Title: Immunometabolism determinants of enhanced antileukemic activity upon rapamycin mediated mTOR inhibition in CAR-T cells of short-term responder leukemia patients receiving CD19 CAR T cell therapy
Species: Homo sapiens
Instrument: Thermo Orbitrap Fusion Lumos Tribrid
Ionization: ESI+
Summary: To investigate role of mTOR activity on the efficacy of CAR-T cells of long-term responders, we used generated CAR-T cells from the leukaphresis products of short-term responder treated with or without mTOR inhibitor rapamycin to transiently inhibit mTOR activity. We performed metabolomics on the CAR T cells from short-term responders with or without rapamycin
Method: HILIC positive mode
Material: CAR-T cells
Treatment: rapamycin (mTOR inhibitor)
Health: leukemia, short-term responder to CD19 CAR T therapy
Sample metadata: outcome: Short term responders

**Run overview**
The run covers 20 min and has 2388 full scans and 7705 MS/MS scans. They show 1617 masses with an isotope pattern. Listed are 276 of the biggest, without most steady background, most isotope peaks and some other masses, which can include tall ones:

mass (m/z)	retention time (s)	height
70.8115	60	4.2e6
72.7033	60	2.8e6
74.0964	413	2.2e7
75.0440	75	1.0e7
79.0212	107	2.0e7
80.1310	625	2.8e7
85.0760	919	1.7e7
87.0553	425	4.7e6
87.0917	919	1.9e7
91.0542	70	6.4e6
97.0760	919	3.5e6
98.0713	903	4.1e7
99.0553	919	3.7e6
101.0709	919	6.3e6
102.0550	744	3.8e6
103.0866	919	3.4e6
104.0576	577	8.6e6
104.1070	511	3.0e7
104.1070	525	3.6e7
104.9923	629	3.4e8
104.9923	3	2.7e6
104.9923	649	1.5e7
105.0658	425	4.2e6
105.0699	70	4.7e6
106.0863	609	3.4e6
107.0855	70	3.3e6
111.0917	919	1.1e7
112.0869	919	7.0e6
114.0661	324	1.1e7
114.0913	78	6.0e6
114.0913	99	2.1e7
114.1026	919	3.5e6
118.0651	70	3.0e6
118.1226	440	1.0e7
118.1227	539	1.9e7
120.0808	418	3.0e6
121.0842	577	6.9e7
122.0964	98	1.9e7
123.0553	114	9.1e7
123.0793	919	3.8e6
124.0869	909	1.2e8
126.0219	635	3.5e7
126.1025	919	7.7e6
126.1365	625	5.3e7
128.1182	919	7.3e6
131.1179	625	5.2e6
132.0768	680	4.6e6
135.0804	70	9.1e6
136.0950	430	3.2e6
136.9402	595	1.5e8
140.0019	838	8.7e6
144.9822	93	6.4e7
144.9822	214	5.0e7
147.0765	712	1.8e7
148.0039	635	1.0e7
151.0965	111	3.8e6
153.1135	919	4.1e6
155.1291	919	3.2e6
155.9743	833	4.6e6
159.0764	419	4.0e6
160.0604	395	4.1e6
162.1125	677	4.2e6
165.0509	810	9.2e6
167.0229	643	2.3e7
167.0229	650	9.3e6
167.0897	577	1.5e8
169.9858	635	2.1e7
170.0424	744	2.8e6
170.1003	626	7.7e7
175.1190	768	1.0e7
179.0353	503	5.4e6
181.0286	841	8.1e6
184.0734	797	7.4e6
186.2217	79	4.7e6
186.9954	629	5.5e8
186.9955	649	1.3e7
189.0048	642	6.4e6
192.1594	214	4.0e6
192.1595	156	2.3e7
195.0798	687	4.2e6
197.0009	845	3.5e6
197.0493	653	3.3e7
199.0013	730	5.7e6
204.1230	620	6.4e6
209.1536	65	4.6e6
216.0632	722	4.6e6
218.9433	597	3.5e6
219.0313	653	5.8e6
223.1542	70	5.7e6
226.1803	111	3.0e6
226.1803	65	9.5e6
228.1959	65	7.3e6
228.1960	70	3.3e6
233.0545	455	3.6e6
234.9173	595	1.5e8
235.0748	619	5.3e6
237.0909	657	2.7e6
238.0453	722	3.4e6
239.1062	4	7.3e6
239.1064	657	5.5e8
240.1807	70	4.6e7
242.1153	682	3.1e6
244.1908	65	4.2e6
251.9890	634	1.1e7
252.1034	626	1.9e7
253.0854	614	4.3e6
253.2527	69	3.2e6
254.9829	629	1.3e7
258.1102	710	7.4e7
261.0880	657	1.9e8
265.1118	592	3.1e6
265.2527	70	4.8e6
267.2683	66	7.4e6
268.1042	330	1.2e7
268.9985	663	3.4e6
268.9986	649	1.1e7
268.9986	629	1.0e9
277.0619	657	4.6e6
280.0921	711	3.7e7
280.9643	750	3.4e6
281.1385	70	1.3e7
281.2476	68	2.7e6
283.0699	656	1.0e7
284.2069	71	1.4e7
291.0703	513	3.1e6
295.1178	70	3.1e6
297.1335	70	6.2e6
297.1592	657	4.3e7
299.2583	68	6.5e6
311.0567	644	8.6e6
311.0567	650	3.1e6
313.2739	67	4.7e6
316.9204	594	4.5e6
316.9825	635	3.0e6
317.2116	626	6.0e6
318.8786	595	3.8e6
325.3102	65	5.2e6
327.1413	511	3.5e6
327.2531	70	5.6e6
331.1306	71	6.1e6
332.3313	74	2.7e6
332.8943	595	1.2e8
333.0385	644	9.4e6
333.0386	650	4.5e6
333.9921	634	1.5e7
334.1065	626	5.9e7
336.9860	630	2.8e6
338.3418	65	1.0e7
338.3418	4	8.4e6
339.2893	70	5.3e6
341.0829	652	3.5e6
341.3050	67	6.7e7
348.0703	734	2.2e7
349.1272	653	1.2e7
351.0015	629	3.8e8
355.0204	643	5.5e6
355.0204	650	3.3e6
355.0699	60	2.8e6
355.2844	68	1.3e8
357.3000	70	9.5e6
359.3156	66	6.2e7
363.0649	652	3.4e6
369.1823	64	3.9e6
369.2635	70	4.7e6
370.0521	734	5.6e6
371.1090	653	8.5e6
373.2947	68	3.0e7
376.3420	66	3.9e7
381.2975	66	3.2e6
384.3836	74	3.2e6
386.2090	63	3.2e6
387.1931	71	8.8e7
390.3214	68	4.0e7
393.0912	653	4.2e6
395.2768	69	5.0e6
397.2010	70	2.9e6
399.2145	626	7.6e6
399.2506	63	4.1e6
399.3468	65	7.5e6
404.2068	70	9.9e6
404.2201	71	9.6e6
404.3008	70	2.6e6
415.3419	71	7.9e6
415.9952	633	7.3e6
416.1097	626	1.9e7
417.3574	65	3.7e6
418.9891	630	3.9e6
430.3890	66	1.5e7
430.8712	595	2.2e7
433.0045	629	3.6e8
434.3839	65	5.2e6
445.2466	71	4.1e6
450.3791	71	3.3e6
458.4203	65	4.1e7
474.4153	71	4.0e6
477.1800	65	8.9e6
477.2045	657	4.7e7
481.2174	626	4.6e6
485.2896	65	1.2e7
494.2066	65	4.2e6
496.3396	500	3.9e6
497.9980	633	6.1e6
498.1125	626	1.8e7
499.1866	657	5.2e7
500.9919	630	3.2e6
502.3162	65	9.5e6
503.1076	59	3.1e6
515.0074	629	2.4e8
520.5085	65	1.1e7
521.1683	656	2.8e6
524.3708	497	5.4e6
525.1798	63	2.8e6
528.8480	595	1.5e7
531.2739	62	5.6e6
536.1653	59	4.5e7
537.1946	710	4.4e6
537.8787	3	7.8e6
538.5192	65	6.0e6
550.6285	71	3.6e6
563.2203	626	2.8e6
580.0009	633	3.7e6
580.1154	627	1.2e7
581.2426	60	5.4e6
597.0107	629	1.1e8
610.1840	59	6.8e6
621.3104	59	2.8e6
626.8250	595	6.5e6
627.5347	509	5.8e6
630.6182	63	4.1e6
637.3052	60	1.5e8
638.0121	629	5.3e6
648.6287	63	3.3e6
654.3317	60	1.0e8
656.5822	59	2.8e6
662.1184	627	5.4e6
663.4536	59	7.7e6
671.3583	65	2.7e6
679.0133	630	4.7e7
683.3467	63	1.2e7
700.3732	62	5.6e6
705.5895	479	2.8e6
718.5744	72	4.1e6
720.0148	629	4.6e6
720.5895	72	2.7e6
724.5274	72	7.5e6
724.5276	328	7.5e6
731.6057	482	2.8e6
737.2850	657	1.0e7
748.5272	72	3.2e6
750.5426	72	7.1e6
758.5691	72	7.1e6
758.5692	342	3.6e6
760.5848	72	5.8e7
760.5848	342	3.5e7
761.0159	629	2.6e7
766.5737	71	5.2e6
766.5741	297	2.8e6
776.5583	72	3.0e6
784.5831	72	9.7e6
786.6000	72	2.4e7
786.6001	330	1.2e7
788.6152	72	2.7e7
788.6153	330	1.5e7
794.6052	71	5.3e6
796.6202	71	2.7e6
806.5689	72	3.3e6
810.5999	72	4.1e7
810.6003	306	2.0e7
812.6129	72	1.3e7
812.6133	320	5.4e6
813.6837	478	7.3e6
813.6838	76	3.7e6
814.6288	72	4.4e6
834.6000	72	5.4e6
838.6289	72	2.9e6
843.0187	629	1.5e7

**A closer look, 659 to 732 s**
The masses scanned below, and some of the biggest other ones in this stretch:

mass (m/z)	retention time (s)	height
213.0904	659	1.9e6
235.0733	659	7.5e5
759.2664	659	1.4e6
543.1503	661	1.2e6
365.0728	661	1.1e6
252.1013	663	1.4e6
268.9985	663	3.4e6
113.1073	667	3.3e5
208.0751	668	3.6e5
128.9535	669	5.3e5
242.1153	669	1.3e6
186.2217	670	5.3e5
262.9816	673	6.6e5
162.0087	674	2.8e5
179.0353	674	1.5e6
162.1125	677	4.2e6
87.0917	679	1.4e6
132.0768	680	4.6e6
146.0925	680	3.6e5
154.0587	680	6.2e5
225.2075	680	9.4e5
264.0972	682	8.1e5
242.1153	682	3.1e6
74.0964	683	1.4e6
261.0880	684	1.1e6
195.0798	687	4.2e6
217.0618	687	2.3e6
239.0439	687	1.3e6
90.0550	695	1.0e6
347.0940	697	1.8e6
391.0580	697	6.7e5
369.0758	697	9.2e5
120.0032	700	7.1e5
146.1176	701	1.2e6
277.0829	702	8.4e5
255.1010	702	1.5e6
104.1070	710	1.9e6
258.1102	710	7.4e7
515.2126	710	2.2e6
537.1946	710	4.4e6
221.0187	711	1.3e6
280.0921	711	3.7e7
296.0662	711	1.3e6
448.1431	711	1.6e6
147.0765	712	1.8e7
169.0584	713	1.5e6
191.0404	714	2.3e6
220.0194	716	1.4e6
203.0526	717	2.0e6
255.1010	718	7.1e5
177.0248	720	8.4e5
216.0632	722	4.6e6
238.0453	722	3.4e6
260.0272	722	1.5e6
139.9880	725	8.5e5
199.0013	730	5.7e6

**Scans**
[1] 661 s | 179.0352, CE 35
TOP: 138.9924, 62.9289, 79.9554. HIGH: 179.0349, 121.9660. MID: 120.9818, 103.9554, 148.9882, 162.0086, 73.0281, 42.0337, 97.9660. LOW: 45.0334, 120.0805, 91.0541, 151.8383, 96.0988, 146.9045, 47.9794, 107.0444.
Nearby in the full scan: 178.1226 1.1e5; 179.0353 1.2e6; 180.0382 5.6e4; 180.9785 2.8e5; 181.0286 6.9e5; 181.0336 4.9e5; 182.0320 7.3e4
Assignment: Fragments with one fitting formula: 73.0281 C3H5O2+.

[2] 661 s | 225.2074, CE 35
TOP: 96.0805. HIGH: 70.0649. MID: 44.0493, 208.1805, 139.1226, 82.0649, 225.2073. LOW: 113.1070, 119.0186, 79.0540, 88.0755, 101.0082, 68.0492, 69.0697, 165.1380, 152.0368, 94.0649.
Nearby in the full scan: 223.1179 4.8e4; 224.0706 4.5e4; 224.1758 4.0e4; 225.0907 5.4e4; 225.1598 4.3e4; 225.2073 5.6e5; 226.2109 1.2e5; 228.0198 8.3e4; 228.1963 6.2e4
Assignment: Likely formula C12H24N4 ([M+H]+, ion C12H25N4+). Estimated probability 0.90.
Annotated peaks:
- 44.0493 C2H6N+ loss of C10H19N3
- 70.0649 C4H8N+ loss of C8H17N3
- 82.0649 C5H8N+ loss of C7H17N3
- 96.0805 C6H10N+ loss of C6H15N3
- 139.1226 C8H15N2+ loss of C4H10N2
- 208.1805 C12H22N3+ loss of NH3
- 225.2073 precursor
Candidates for C12H24N4 [M+H]+, with the chance of each:
- 0.19 CC1CC2NC(C)NC3NC(C)CC(N1)C23
- 0.08 5,12-dimethyl-1,4,8,11-tetrazacyclotetradeca-4,11-diene, CC1=NCCNCCC(C)=NCCNCC1
- 0.07 CC1CC2NC(C)CC3NC(C)CC(N1)N32
- 0.66 none of these

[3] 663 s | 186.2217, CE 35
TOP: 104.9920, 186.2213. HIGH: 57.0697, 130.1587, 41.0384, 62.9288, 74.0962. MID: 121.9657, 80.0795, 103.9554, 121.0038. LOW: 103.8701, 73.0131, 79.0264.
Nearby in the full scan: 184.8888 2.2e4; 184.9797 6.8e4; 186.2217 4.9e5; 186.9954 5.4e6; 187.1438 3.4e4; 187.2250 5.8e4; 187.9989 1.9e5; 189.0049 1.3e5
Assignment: Ion formula C12H28N+; adduct and structure open.

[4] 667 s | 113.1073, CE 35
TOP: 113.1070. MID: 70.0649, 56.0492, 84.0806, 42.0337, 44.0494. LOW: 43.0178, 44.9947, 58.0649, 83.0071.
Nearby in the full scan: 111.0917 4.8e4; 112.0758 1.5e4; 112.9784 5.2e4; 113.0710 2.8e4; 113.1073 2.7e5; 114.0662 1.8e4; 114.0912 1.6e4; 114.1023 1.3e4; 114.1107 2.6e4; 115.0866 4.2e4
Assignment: Level 3: C6H12N2 | [M+H]+ | 1,4-Diazabicyclo[2.2.2]octane or isomer | C1CN2CCN1CC2. Belongs to Diazinanes.
Annotated peaks:
- 42.0337 C2H4N+ loss of C4H9N
- 44.0494 C2H6N+ loss of C4H7N
- 56.0492 C3H6N+ loss of C3H7N
- 58.0649 C3H8N+ loss of C3H5N
- 70.0649 C4H8N+ loss of C2H5N
- 84.0806 C5H10N+ loss of CH3N
- 113.1070 precursor

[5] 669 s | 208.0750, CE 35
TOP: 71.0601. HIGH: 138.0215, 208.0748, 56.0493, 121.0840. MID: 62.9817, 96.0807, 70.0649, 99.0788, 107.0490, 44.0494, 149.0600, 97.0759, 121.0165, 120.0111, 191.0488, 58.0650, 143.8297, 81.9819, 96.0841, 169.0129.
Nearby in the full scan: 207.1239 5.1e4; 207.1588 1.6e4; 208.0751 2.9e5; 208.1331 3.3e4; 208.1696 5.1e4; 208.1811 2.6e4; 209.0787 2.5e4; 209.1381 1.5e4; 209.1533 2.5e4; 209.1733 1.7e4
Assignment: Likely formula C6H13N3O3S ([M+H]+, ion C6H14N3O3S+). Estimated probability 0.88.
Annotated peaks:
- 44.0494 C2H6N+ loss of C4H8N2O3S
- 56.0493 C3H6N+ loss of C3H8N2O3S
- 58.0650 C3H8N+ loss of C3H6N2O3S
- 70.0649 C4H8N+ loss of C2H6N2O3S
- 71.0601 C3H7N2+ loss of C3H7NO3S
- 96.0807 C6H10N+ loss of H4N2O3S
- 97.0759 C5H9N2+ loss of CH5NO3S
- 120.0111 C3H6NO2S+ loss of C3H8N2O
- 138.0215 C3H8NO3S+ loss of C3H6N2
- 191.0488 C6H11N2O3S+ loss of NH3
- 208.0748 precursor
Candidates for C6H13N3O3S [M+H]+, with the chance of each:
- 0.22 O=S(=O)(O)CCNCC1=NCCN1 (in silico)
- 0.78 none of these

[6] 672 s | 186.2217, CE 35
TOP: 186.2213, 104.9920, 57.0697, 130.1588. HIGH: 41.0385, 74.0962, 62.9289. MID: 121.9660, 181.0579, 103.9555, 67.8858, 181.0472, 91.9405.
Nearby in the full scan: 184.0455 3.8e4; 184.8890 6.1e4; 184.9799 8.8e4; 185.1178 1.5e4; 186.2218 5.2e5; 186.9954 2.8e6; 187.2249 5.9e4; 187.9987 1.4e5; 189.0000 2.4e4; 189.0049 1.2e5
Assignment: Ion formula C12H28N+; adduct and structure open. Estimated probability 0.99. Likely class: Organonitrogen compounds.
Annotated peaks:
- 41.0385 C3H5+
- 57.0697 C4H9+ loss of C8H19N
- 74.0962 C4H12N+ loss of C8H16
- 130.1588 C8H20N+ loss of C4H8
- 186.2213 precursor

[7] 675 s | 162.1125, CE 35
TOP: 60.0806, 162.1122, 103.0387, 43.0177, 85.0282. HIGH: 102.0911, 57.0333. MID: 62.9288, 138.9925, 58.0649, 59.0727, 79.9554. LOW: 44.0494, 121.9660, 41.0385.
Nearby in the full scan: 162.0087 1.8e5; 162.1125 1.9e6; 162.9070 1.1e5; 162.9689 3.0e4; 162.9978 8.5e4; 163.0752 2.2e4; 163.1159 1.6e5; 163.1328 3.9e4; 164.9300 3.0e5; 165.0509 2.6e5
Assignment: Ion formula C7H16NO3+; adduct and structure open. Estimated probability 1.00. Likely class: Organonitrogen compounds.
Annotated peaks:
- 43.0177 C2H3O+ loss of C5H13NO2
- 57.0333 C3H5O+ loss of C4H11NO2
- 58.0649 C3H8N+ loss of C4H8O3
- 60.0806 C3H10N+ loss of C4H6O3
- 85.0282 C4H5O2+
- 102.0911 C5H12NO+ loss of C2H4O2
- 103.0387 C4H7O3+ loss of C3H9N
- 162.1122 precursor

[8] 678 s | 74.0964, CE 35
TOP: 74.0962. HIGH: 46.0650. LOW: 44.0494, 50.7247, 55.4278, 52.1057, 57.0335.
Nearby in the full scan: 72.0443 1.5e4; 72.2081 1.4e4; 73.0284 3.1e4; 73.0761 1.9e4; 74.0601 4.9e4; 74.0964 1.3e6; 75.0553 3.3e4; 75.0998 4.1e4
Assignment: Ion formula C4H12N+; adduct and structure open. Estimated probability 1.00. Likely class: Organonitrogen compounds. Possibly formed in the source.
Annotated peaks:
- 44.0494 C2H6N+ loss of C2H6
- 46.0650 C2H8N+ loss of C2H4
- 74.0962 precursor

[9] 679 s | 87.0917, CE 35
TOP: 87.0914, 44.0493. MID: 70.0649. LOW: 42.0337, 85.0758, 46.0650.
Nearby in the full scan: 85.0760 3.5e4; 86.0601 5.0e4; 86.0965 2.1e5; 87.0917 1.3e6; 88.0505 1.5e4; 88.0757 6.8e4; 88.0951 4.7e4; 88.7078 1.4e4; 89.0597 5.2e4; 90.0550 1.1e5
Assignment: Ion formula C4H11N2+; adduct and structure open. Estimated probability 1.00. Likely class: Diazinanes.
Annotated peaks:
- 42.0337 C2H4N+ loss of C2H7N
- 44.0493 C2H6N+ loss of C2H5N
- 70.0649 C4H8N+ loss of NH3
- 87.0914 precursor

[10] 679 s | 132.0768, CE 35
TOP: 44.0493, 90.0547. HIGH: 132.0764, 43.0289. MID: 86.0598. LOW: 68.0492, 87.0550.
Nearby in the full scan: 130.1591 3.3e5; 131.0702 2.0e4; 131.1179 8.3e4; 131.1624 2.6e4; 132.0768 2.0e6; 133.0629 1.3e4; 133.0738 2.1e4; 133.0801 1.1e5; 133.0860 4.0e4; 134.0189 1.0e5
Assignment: [M+H]+ of Creatine (C4H9N3O2); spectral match. CN(CC(=O)O)C(=N)N. Class: Organic acids and derivatives / Carboxylic acids and derivatives.
Annotated peaks:
- 44.0493 C2H6N+ loss of C2H4N2O2
- 87.0550 C3H7N2O+ loss of CH3NO
- 90.0547 C3H8NO2+ loss of CH2N2
- 132.0764 precursor

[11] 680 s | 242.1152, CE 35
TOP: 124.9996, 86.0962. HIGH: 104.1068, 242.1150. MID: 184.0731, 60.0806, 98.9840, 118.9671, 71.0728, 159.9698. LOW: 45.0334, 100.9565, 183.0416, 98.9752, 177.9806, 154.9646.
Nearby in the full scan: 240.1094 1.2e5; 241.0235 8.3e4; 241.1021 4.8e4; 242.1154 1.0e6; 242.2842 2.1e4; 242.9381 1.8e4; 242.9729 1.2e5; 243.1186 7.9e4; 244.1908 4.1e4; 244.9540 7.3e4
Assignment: Ion formula C8H21NO5P+; adduct and structure open. Estimated probability 0.95.
Annotated peaks:
- 60.0806 C3H10N+ loss of C5H11O5P
- 86.0962 C5H12N+ loss of C3H9O5P
- 98.9840 H4O4P+ loss of C8H17NO
- 104.1068 C5H14NO+ loss of C3H7O4P
- 124.9996 C2H6O4P+ loss of C6H15NO
- 184.0731 C5H15NO4P+ loss of C3H6O
- 242.1150 precursor
Candidates, with the chance of each:
- 0.17 C[N+](C)(C)CCOP(=O)(O)OCCCO as [M+H]+
- 0.10 CC(O)COP(=O)([O-])OCC[N+](C)(C)C as [M+H]+ (in silico)
- 0.05 CC(CO)OP(=O)([O-])OCC[N+](C)(C)C as [M+H]+ (in silico)
- 0.68 none of these

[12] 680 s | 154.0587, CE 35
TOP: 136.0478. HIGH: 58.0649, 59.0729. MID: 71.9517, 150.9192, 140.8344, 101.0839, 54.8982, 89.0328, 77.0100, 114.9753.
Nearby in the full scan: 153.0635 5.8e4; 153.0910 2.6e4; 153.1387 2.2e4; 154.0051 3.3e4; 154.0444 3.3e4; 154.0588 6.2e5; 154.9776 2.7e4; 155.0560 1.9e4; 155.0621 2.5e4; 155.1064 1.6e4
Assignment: Appears at about the same time as scan 10, and together they fit one molecule, C4H9N3O2, as [M+H]+ there and [M+Na]+ here. [M+Na]+ of C4H9N3O2, probably Creatine, CN(CC(=O)O)C(=N)N. Estimated probability 0.85. Likely class: Carboxylic acids and derivatives. This ion alone may not settle the call.
Annotated peaks:
- 58.0649 C3H8N+ loss of CHN2NaO2
- 77.0100 C2H2N2Na+ loss of C2H7NO2
- 136.0478 C4H7N3NaO+ loss of H2O

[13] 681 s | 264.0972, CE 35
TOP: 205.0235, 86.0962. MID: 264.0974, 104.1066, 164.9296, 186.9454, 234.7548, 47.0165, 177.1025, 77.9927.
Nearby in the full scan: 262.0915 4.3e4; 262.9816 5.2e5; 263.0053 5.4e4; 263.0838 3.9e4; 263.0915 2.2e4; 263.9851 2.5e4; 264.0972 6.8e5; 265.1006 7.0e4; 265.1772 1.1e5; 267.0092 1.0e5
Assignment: Tentative composition C8H20NNaO5P+. Estimated probability 0.74. Likely class: Glycerophospholipids.
Annotated peaks:
- 86.0962 C5H12N+ loss of C3H8NaO5P
- 104.1066 C5H14NO+ loss of C3H6NaO4P
- 205.0235 C5H11NaO5P+ loss of C3H9N
- 264.0974 precursor

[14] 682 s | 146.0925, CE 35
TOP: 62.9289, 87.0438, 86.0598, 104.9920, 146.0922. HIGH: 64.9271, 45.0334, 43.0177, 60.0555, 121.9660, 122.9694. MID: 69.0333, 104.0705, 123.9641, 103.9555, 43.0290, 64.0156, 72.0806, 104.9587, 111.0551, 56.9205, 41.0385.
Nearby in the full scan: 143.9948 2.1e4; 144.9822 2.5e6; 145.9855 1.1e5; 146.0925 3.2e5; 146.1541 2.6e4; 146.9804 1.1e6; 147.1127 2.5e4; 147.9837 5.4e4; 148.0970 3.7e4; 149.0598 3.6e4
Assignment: [M+H]+ of C5H11N3O2; best candidate, uncertain: 4-guanidinobutanoic acid, NC(N)=NCCCC(=O)O. Estimated probability 0.63. Likely class: Carboxylic acids and derivatives.
Annotated peaks:
- 41.0385 C3H5+ loss of C2H7N3O2
- 43.0177 C2H3O+ loss of C3H9N3O
- 45.0334 C2H5O+ loss of C3H7N3O
- 69.0333 C4H5O+ loss of CH7N3O
- 72.0806 C4H10N+ loss of CH2N2O2
- 86.0598 C4H8NO+ loss of CH4N2O
- 87.0438 C4H7O2+ loss of CH5N3
- 104.0705 C4H10NO2+ loss of CH2N2
- 111.0551 C5H7N2O+ loss of H2O + NH3
- 146.0922 precursor
Candidates for C5H11N3O2 [M+H]+, with the chance of each:
- 0.63 4-guanidinobutanoic acid, NC(N)=NCCCC(=O)O
- 0.06 4-(hydrazinylmethylideneamino)butanoic acid, NN=CNCCCC(=O)O
- 0.31 none of these

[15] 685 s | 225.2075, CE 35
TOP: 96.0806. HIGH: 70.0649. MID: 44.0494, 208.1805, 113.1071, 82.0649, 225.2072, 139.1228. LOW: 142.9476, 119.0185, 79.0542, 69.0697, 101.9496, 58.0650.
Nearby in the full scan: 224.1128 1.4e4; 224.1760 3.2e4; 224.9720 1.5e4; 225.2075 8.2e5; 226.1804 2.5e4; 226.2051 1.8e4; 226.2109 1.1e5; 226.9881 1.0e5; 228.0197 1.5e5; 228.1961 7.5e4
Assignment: Likely formula C12H24N4 ([M+H]+, ion C12H25N4+). Estimated probability 0.91.
Annotated peaks:
- 44.0494 C2H6N+ loss of C10H19N3
- 70.0649 C4H8N+ loss of C8H17N3
- 82.0649 C5H8N+ loss of C7H17N3
- 96.0806 C6H10N+ loss of C6H15N3
- 113.1071 C6H13N2+ loss of C6H12N2
- 139.1228 C8H15N2+ loss of C4H10N2
- 208.1805 C12H22N3+ loss of NH3
- 225.2072 precursor
Candidates for C12H24N4 [M+H]+, with the chance of each:
- 0.19 CC1CC2NC(C)NC3NC(C)CC(N1)C23
- 0.08 5,12-dimethyl-1,4,8,11-tetrazacyclotetradeca-4,11-diene, CC1=NCCNCCC(C)=NCCNCC1
- 0.07 CC1CC2NC(C)CC3NC(C)CC(N1)N32
- 0.66 none of these

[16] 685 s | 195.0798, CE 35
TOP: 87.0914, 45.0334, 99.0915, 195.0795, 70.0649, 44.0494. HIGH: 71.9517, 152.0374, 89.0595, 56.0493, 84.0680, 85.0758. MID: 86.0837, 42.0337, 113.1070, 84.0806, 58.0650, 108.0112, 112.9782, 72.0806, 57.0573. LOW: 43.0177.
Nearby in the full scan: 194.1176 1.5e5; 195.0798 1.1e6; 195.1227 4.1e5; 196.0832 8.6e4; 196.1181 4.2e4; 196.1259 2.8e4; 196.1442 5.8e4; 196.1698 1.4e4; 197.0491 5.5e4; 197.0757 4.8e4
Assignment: [M+H]+ of C6H14N2O3S, probably 2-piperazin-1-ylethanesulfonic acid, O=S(=O)(O)CCN1CCNCC1. Estimated probability 0.75. Likely class: Diazinanes.
Annotated peaks:
- 42.0337 C2H4N+ loss of C4H11NO3S
- 44.0494 C2H6N+ loss of C4H9NO3S
- 45.0334 C2H5O+ loss of C4H10N2O2S
- 56.0493 C3H6N+ loss of C3H9NO3S
- 58.0650 C3H8N+ loss of C3H7NO3S
- 70.0649 C4H8N+ loss of C2H7NO3S
- 72.0806 C4H10N+ loss of C2H5NO3S
- 84.0806 C5H10N+ loss of CH5NO3S
- 85.0758 C4H9N2+ loss of C2H6O3S
- 87.0914 C4H11N2+ loss of C2H4O3S
- 89.0595 C4H9O2+ loss of C2H6N2OS
- 99.0915 C5H11N2+ loss of CH4O3S
- 108.0112 C2H6NO2S+ loss of C4H9NO
- 113.1070 C6H13N2+ loss of H2O3S
- 152.0374 C4H10NO3S+ loss of C2H5N
- 195.0795 precursor
Candidates for C6H14N2O3S [M+H]+, with the chance of each:
- 0.75 2-piperazin-1-ylethanesulfonic acid, O=S(=O)(O)CCN1CCNCC1
- 0.25 none of these

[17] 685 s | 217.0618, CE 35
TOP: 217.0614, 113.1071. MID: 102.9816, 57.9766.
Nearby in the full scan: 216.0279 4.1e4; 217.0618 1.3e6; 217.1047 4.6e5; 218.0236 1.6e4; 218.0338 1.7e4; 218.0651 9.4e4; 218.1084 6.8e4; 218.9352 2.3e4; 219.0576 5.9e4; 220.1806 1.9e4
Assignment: Appears at about the same time as scan 16, and the two masses fit one molecule, C6H14N2O3S, as [M+H]+ there and [M+Na]+ here. [M+Na]+ of C6H14N2O3S, probably 2-piperazin-1-ylethanesulfonic acid, O=S(=O)(O)CCN1CCNCC1. Estimated probability 0.72. Likely class: Diazinanes. This ion alone may not settle the call.
Annotated peaks:
- 102.9816 CH4NaO2S+ loss of C5H10N2O
- 113.1071 C6H13N2+ loss of HNaO3S
- 217.0614 precursor

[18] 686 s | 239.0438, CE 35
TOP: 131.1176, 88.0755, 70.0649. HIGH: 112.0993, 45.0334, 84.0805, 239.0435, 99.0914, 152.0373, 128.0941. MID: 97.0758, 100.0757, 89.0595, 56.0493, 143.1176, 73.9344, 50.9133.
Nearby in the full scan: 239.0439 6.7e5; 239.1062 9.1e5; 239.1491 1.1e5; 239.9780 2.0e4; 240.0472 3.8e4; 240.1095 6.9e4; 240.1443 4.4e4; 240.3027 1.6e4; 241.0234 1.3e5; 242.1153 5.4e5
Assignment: Appears at about the same time as scan 16, and the two masses fit one molecule, C6H14N2O3S, as [M+H]+ there and [M+2Na-H]+ here. Going by this scan only: Fragments with one fitting formula: 100.0757 C5H10NO+, 99.0914 C5H11N2+, 97.0758 C5H9N2+, 89.0595 C4H9O2+, 88.0755 C4H10NO+, 84.0805 C5H10N+, 70.0649 C4H8N+, 56.0493 C3H6N+, 45.0334 C2H5O+. Commonly read as 84.0805 (lysine or pipecolate immonium), 70.0649 (proline immonium), though other structures fit. The spectrum may be mixed.

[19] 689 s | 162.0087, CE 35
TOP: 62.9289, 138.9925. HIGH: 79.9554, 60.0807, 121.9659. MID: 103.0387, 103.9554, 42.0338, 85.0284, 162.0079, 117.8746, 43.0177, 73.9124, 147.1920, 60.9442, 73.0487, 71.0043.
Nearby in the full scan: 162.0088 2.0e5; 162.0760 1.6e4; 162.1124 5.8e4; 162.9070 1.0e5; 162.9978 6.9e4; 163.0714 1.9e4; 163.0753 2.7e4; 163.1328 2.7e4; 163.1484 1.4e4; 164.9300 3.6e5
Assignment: Reads as inorganic or metal-containing ion. Estimated probability 0.80.

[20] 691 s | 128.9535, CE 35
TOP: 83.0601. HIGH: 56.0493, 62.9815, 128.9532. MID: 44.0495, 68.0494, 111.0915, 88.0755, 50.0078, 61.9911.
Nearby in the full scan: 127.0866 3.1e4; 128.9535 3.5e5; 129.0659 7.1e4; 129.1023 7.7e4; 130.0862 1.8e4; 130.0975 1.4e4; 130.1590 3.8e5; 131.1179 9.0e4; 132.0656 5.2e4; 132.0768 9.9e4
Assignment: No confident match or formula.

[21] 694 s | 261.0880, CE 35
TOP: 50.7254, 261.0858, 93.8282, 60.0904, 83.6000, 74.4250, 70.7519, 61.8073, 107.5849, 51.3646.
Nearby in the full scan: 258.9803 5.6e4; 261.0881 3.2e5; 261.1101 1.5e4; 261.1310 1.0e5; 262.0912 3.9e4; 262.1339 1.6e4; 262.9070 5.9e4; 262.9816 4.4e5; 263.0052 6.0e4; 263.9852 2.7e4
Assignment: Ion formula C8H18N2NaO4S+; adduct and structure open. This ion alone may not settle the call. Some main peaks are unassigned, so the spectrum may be mixed.

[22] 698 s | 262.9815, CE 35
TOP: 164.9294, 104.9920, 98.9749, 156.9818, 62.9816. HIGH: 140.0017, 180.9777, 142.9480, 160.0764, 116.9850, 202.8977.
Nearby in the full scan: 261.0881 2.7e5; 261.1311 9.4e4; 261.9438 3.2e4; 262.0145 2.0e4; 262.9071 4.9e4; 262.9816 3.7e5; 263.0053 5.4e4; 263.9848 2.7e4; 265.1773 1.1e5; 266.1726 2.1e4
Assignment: Reads as inorganic or metal-containing ion. Estimated probability 0.80.

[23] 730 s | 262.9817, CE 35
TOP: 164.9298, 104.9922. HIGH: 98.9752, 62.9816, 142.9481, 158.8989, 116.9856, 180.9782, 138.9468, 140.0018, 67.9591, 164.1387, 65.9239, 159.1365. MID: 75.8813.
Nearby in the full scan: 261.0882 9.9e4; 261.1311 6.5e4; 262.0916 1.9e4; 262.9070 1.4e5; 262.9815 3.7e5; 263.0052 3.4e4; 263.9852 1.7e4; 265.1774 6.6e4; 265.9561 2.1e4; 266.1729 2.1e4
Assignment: Reads as inorganic or metal-containing ion. Estimated probability 0.65.

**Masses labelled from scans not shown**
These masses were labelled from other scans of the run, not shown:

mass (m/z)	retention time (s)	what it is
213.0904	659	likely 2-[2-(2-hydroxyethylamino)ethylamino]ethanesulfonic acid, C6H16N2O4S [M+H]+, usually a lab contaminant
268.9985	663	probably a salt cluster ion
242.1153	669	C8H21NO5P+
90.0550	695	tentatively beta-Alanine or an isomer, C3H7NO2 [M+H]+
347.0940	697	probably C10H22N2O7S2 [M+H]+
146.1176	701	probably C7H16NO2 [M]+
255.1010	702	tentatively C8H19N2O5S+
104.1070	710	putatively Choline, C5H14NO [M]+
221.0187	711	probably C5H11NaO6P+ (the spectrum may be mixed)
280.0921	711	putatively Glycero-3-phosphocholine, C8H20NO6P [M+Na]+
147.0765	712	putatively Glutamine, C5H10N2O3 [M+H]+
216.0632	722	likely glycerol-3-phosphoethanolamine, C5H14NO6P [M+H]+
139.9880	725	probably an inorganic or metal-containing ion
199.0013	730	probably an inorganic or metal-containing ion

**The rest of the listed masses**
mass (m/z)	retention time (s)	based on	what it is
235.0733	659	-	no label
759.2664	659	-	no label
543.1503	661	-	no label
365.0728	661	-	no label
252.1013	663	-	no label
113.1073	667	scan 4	tentatively 1,4-Diazabicyclo[2.2.2]octane or an isomer, C6H12N2 [M+H]+, usually a lab contaminant
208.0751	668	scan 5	probably C6H13N3O3S [M+H]+
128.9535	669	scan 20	no label
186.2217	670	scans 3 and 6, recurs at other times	probably C12H28N+ (perhaps background, or a peak's tail)
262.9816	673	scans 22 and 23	probably an inorganic or metal-containing ion
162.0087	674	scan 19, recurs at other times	probably an inorganic or metal-containing ion (perhaps background, or a peak's tail)
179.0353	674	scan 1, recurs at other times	no label (perhaps background, or a peak's tail)
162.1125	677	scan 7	C7H16NO3+
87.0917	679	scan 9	C4H11N2+
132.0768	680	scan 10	putatively Creatine, C4H9N3O2 [M+H]+
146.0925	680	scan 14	tentatively 4-guanidinobutanoic acid, C5H11N3O2 [M+H]+
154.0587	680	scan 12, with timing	probably [M+Na]+ of the molecule that gives 132.0768 (putatively Creatine)
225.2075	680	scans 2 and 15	probably C12H24N4 [M+H]+
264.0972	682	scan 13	tentatively C8H20NNaO5P+
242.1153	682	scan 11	C8H21NO5P+
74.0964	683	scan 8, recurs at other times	C4H12N+ (perhaps background, or a peak's tail)
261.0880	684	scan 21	probably C8H18N2NaO4S+ (the spectrum may be mixed)
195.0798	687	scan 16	likely 2-piperazin-1-ylethanesulfonic acid, C6H14N2O3S [M+H]+, usually a lab contaminant
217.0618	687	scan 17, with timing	probably [M+Na]+ of the molecule that gives 195.0798 (likely 2-piperazin-1-ylethanesulfonic acid), usually a lab contaminant
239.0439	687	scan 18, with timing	probably [M+2Na-H]+ of the molecule that gives 195.0798 (likely 2-piperazin-1-ylethanesulfonic acid), usually a lab contaminant
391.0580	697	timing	probably [M+2Na-H]+ of the molecule that gives 347.0940 (C10H22N2O7S2)
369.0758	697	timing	probably [M+Na]+ of the molecule that gives 347.0940 (C10H22N2O7S2)
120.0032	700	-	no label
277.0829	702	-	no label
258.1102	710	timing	probably [M+H]+ of the molecule that gives 280.0921 (putatively Glycero-3-phosphocholine)
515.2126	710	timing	probably [2M+H]+ of the molecule that gives 280.0921 (putatively Glycero-3-phosphocholine)
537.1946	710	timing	probably [2M+Na]+ of the molecule that gives 280.0921 (putatively Glycero-3-phosphocholine)
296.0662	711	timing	probably [M+K]+ of the molecule that gives 280.0921 (putatively Glycero-3-phosphocholine)
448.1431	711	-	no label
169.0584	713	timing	probably [M+Na]+ of the molecule that gives 147.0765 (putatively Glutamine)
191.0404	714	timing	probably [M+2Na-H]+ of the molecule that gives 147.0765 (putatively Glutamine)
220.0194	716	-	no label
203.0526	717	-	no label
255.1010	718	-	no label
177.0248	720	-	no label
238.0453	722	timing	probably [M+Na]+ of the molecule that gives 216.0632 (likely glycerol-3-phosphoethanolamine)
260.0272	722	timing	probably [M+2Na-H]+ of the molecule that gives 216.0632 (likely glycerol-3-phosphoethanolamine)

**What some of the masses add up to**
- At 680 s, 2 masses probably come from one molecule, putatively Creatine (C4H9N3O2): 132.0768 [M+H]+ and 154.0587 [M+Na]+.
- At 687 s, 3 masses probably come from one molecule, likely 2-piperazin-1-ylethanesulfonic acid (C6H14N2O3S), usually a lab contaminant: 195.0798 [M+H]+, 217.0618 [M+Na]+ and 239.0439 [M+2Na-H]+.
- At 697 s, 3 masses probably come from one molecule, C10H22N2O7S2: 347.0940 [M+H]+, 369.0758 [M+Na]+ and 391.0580 [M+2Na-H]+.
- At 711 s, 5 masses probably come from one molecule, putatively Glycero-3-phosphocholine (C8H20NO6P): 280.0921 [M+Na]+, 258.1102 [M+H]+, 296.0662 [M+K]+, 515.2126 [2M+H]+ and 537.1946 [2M+Na]+.
- At 712 s, 3 masses probably come from one molecule, putatively Glutamine (C5H10N2O3): 147.0765 [M+H]+, 169.0584 [M+Na]+ and 191.0404 [M+2Na-H]+.
- At 722 s, 3 masses probably come from one molecule, likely glycerol-3-phosphoethanolamine (C5H14NO6P): 216.0632 [M+H]+, 238.0453 [M+Na]+ and 260.0272 [M+2Na-H]+.